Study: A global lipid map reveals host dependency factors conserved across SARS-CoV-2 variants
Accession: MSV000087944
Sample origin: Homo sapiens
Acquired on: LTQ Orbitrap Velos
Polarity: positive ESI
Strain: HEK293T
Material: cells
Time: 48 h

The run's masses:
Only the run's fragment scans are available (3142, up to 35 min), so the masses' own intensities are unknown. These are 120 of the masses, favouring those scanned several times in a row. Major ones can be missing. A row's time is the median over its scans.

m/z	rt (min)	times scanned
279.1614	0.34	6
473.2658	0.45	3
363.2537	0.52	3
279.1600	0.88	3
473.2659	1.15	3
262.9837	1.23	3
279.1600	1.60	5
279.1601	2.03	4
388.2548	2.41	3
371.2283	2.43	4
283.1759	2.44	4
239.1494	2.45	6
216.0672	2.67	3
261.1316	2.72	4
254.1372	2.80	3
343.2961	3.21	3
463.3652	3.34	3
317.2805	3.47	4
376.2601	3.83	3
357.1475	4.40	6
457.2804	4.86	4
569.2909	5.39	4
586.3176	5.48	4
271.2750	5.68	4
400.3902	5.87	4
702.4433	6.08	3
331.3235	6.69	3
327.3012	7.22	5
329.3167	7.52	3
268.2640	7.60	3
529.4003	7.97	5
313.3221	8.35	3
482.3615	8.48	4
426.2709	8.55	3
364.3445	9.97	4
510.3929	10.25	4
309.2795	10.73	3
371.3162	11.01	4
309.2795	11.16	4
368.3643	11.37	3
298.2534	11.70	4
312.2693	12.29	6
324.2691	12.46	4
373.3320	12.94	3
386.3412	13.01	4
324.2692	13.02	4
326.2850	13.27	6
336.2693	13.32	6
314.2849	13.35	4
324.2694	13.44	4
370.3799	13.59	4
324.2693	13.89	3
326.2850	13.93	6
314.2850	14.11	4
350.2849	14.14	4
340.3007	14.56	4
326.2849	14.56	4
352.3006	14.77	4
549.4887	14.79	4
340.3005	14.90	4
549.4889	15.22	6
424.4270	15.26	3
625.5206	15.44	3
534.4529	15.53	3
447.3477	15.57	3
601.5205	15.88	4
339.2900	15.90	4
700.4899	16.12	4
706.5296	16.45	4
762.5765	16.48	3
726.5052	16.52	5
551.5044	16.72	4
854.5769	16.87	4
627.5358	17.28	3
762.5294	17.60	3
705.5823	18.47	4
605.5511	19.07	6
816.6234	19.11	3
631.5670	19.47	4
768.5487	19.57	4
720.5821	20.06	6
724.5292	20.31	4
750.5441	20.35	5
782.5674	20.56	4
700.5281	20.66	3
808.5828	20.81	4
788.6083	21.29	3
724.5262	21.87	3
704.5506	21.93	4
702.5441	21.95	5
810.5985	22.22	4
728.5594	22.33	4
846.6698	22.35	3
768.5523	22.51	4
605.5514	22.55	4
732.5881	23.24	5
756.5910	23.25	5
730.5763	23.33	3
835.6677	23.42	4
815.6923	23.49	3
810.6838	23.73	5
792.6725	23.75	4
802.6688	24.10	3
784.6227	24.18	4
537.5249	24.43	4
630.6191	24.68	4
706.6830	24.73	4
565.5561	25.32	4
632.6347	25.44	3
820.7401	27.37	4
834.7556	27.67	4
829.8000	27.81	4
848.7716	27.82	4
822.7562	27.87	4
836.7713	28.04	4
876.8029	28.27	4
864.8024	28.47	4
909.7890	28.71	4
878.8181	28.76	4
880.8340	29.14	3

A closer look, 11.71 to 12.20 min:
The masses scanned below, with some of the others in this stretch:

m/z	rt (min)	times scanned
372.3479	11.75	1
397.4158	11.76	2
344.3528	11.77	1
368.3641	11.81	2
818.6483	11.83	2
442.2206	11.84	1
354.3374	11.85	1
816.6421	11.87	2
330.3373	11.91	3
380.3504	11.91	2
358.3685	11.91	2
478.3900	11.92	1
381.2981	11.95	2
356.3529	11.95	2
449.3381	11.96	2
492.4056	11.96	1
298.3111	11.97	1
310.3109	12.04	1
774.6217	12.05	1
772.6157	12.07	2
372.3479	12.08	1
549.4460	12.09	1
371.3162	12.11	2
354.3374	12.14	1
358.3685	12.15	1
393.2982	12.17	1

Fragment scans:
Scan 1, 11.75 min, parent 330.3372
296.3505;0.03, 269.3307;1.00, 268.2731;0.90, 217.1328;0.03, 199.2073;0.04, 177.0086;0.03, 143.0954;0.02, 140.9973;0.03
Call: Tentative composition C20H44NO2+.

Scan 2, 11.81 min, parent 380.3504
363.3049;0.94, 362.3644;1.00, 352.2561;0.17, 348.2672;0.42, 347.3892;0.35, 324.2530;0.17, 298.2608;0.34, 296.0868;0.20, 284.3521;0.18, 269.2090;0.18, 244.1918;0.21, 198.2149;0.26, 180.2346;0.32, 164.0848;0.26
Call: Ion formula C22H47NNaO2+; adduct and structure open. Another ion of the same compound would help confirm this. Some main peaks are unassigned, so the spectrum may be mixed.

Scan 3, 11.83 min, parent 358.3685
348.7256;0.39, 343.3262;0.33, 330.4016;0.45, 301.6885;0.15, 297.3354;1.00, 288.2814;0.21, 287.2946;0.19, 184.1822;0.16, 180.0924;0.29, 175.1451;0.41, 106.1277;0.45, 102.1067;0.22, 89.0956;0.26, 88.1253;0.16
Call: Peaks explained: 287.2946 C18H39O2+, 89.0956 C5H13O+. Ion formula C22H48NO2+; adduct and structure open.

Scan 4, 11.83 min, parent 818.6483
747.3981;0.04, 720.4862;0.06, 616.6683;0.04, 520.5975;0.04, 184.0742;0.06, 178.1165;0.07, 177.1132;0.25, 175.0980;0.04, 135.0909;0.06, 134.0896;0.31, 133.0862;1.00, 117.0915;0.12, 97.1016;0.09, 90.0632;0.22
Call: Ion C42H90NO13+, likely [M+NH4]+ of C42H86O13; structure open. The selected precursor is its M+2 isotope peak.

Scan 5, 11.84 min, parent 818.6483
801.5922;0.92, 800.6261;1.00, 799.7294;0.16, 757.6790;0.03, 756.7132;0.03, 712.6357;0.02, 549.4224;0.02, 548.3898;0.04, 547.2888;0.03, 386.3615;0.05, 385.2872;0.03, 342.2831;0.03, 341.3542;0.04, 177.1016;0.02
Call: Tentative composition C42H90NO13+. The selected precursor is its M+2 isotope peak.

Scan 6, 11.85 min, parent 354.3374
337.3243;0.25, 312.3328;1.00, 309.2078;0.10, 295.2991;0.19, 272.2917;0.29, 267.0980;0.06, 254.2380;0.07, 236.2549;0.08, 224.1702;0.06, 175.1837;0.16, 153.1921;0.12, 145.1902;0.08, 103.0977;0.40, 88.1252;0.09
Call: Tentative composition C22H44NO2+. Some main peaks are unassigned, so the spectrum may be mixed.

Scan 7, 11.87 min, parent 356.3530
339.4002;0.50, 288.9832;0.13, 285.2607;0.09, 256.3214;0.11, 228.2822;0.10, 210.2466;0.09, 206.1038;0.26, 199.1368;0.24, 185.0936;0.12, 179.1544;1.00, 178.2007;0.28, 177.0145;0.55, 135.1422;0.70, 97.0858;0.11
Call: Tentative composition C22H46NO2+. Some main peaks are unassigned, so the spectrum may be mixed.

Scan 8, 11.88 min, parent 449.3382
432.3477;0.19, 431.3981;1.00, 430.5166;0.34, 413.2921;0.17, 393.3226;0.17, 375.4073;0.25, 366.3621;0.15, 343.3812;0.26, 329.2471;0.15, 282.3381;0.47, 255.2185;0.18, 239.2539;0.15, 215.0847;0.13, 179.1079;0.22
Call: Tentative composition C26H45N2O4+. This scan alone may not settle the call. Some main peaks are unassigned, so the spectrum may be mixed.

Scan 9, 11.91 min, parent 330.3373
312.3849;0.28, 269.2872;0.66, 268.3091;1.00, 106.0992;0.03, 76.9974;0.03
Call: Tentative composition C20H44NO2+. This scan alone may not settle the call. Some main peaks are unassigned, so the spectrum may be mixed.

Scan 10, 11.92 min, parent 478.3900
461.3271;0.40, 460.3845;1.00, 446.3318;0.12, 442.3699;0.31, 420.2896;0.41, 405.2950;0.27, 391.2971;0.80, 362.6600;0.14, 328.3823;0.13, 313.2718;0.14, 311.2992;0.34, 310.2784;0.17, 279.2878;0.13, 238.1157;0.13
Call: Precursor loses 2 H2O to 442.3699. Tentative composition C29H52NO4+. Some main peaks are unassigned, so the spectrum may be mixed.

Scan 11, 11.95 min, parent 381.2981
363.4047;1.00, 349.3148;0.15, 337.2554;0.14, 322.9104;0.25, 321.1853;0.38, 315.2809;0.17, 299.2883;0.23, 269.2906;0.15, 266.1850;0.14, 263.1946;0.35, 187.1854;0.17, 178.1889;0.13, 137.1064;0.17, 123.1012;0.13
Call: Tentative composition C21H42NaO4+. Another ion of the same compound would help confirm this. Some main peaks are unassigned, so the spectrum may be mixed.

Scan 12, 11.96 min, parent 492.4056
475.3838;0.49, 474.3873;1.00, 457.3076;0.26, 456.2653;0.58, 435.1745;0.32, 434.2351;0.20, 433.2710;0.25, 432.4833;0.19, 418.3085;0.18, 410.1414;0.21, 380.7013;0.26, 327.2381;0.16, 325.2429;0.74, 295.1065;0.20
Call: Tentative composition C30H54NO4+. This scan alone may not settle the call. Some main peaks are unassigned, so the spectrum may be mixed.

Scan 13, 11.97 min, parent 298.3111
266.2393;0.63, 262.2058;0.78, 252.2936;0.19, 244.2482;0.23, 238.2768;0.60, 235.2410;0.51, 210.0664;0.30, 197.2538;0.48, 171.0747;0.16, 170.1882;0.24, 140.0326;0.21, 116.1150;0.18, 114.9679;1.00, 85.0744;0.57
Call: Tentative composition C19H40NO+. Some main peaks are unassigned, so the spectrum may be mixed.

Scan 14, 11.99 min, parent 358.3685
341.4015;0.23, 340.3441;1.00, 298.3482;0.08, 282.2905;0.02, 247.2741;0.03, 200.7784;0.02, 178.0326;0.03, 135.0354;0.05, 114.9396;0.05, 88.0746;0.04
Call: Ion formula C22H48NO2+; adduct and structure open. Some main peaks are unassigned, so the spectrum may be mixed.

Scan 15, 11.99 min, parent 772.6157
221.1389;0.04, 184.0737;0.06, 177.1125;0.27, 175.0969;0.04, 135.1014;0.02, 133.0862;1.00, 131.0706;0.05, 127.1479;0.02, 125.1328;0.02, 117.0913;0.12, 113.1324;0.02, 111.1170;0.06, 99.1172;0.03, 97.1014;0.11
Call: [M+NH4]+ of C40H82O12; a weak lead is CCCCCCCCCCCCCCCCCCOCCOCCOCCOCCOCCOCCOCCOCCOCCOCCOCCO or something close to it.

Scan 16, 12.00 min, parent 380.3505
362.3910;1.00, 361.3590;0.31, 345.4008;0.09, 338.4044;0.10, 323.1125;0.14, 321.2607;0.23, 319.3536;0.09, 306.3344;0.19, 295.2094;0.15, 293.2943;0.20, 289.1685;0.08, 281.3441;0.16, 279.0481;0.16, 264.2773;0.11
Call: Ion formula C22H47NNaO2+; adduct and structure open. Another ion of the same compound would help confirm this. Some main peaks are unassigned, so the spectrum may be mixed.

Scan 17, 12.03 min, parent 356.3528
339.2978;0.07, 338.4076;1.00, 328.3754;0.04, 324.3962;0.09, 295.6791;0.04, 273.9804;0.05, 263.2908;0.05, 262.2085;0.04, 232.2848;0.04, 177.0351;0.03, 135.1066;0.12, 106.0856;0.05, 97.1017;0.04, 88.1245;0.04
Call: Fragment formulas: 106.0856 C4H12NO2+, 97.1017 C7H13+. Tentative composition C22H46NO2+. Some main peaks are unassigned, so the spectrum may be mixed.

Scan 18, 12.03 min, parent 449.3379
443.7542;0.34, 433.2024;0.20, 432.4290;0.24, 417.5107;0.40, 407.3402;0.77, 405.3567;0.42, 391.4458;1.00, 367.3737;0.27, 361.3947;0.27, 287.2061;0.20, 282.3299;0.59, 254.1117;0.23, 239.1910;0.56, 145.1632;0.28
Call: Tentative composition C26H45N2O4+. This scan alone may not settle the call. Some main peaks are unassigned, so the spectrum may be mixed.

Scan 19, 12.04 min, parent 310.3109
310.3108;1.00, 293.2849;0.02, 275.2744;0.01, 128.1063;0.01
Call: Precursor loses NH3 to 293.2849, H2O + NH3 to 275.2744. Peaks explained: 293.2849 C20H37O+, 275.2744 C20H35+, 128.1063 C7H14NO+. A weak lead: FA 20:1 amide, C20H39NO, [M+H]+.

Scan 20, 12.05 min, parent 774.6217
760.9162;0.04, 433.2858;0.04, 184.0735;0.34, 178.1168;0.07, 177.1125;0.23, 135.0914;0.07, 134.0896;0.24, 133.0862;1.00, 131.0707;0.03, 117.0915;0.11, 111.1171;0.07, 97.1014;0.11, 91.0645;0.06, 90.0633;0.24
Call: By mass alone: 133.0862 C6H13O3+, 117.0915 C6H13O2+, 111.1171 C8H15+, 97.1014 C7H13+. Often a marker: 133.0862 (polyethylene glycol unit); isomers are possible. No formula scored well. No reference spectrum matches.

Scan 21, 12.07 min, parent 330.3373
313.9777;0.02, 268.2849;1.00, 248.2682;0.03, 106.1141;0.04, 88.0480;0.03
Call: Ion formula C20H44NO2+; adduct and structure open. This scan alone may not settle the call. Some main peaks are unassigned, so the spectrum may be mixed.

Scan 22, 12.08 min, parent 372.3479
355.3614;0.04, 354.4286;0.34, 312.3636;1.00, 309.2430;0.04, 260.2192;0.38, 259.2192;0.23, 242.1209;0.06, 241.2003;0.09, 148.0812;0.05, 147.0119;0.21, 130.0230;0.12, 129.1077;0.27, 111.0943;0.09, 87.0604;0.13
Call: Ion formula C22H46NO3+; adduct and structure open. Some main peaks are unassigned, so the spectrum may be mixed.

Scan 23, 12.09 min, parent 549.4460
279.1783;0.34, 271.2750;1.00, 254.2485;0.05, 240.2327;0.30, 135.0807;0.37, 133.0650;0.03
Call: Assigned ions: 271.2750 C16H35N2O+, 135.0807 C9H11O+. Best formula C33H60N2O2S as [M+H]+; not identified further.

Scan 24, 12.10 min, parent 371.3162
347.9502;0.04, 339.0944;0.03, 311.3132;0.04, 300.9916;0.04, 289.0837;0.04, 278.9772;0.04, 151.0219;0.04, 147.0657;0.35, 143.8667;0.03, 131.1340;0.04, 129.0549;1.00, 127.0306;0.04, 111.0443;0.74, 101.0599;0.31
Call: Assigned product ions: 129.0549 C6H9O3+, 111.0443 C6H7O2+. [M+H]+ of C22H42O4, probably Di(2-ethylhexyl) adipate, CCCCC(CC)COC(=O)CCCCC(=O)OCC(CC)CCCC. Likely class: Fatty Acyls.
Chance of each structure for C22H42O4 [M+H]+: Di(2-ethylhexyl) adipate, CCCCC(CC)COC(=O)CCCCC(=O)OCC(CC)CCCC, p=75%; Dioctyl adipate, CCCCCCCCOC(=O)CCCCC(=O)OCCCCCCCC, p=7%; not listed, p=18%

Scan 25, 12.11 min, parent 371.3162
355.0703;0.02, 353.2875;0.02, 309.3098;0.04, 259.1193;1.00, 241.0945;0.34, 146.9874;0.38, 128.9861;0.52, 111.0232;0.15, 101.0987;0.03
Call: Ion formula C22H43O4+; adduct and structure open. This scan alone may not settle the call. Some main peaks are unassigned, so the spectrum may be mixed.

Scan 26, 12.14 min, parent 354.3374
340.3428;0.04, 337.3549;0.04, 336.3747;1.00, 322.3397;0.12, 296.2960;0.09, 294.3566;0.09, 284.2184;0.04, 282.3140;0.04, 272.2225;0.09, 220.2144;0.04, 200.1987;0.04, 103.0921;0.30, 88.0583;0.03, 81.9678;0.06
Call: Tentative composition C22H44NO2+. This scan alone may not settle the call. Some main peaks are unassigned, so the spectrum may be mixed.

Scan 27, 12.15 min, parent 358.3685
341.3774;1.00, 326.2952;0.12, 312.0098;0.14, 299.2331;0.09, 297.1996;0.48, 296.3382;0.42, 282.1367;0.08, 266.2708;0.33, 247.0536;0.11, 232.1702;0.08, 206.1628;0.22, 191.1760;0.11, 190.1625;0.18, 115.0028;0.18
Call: Tentative composition C22H48NO2+. Some main peaks are unassigned, so the spectrum may be mixed.

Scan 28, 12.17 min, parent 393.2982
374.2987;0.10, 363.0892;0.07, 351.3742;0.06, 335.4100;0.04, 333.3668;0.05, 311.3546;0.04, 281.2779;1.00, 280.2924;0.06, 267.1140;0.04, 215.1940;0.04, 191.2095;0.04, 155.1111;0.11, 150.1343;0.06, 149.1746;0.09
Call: Appears at about the same time as scan 24, and together they fit one molecule, C22H42O4, as [M+H]+ there and [M+Na]+ here. The ion is then C22H42NaO4+.

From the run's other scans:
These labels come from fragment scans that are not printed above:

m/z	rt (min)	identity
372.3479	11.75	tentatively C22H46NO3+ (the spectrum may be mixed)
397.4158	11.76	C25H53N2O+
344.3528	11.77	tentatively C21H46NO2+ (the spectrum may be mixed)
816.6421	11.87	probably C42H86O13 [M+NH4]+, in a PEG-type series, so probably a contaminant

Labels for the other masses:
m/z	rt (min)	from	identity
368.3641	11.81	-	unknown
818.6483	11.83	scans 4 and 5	perhaps an isotope peak of C42H90NO13+
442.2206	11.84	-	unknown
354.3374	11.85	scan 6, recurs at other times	tentatively C22H44NO2+ (the spectrum may be mixed) (perhaps background, or a peak's tail)
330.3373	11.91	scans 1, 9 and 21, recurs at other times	tentatively C20H44NO2+ (perhaps background, or a peak's tail)
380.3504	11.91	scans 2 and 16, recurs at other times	probably C22H47NNaO2+ (the spectrum may be mixed) (perhaps background, or a peak's tail)
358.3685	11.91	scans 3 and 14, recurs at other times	probably C22H48NO2+ (perhaps background, or a peak's tail)
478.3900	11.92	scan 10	tentatively C29H52NO4+ (the spectrum may be mixed)
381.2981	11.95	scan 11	tentatively C21H42NaO4+ (the spectrum may be mixed)
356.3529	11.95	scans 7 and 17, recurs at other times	tentatively C22H46NO2+ (the spectrum may be mixed) (perhaps background, or a peak's tail)
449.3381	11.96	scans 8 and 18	tentatively C26H45N2O4+ (the spectrum may be mixed)
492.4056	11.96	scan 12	tentatively C30H54NO4+ (the spectrum may be mixed)
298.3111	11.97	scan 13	tentatively C19H40NO+ (the spectrum may be mixed)
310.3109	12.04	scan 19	tentatively FA 20:1 amide, C20H39NO [M+H]+
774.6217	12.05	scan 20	unknown
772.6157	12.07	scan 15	tentatively CCCCCCCCCCCCCCCCCCOCCOCCOCCOCCOCCOCCOCCOCCOCCOCCOCCO or an isomer, C40H82O12 [M+NH4]+, usually a lab contaminant
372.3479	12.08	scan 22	probably C22H46NO3+ (the spectrum may be mixed)
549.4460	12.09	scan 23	probably C33H60N2O2S [M+H]+
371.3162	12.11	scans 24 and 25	likely Di(2-ethylhexyl) adipate, C22H42O4 [M+H]+, usually a lab contaminant
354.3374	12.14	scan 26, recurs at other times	tentatively C22H44NO2+ (the spectrum may be mixed) (perhaps background, or a peak's tail)
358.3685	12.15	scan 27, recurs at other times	tentatively C22H48NO2+ (the spectrum may be mixed) (perhaps background, or a peak's tail)
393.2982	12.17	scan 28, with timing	probably [M+Na]+ of the molecule that gives 371.3162 (likely Di(2-ethylhexyl) adipate), usually a lab contaminant

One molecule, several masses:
- At 12.11 min, 2 masses probably come from one molecule, likely Di(2-ethylhexyl) adipate (C22H42O4), usually a lab contaminant: 371.3162 [M+H]+ and 393.2982 [M+Na]+.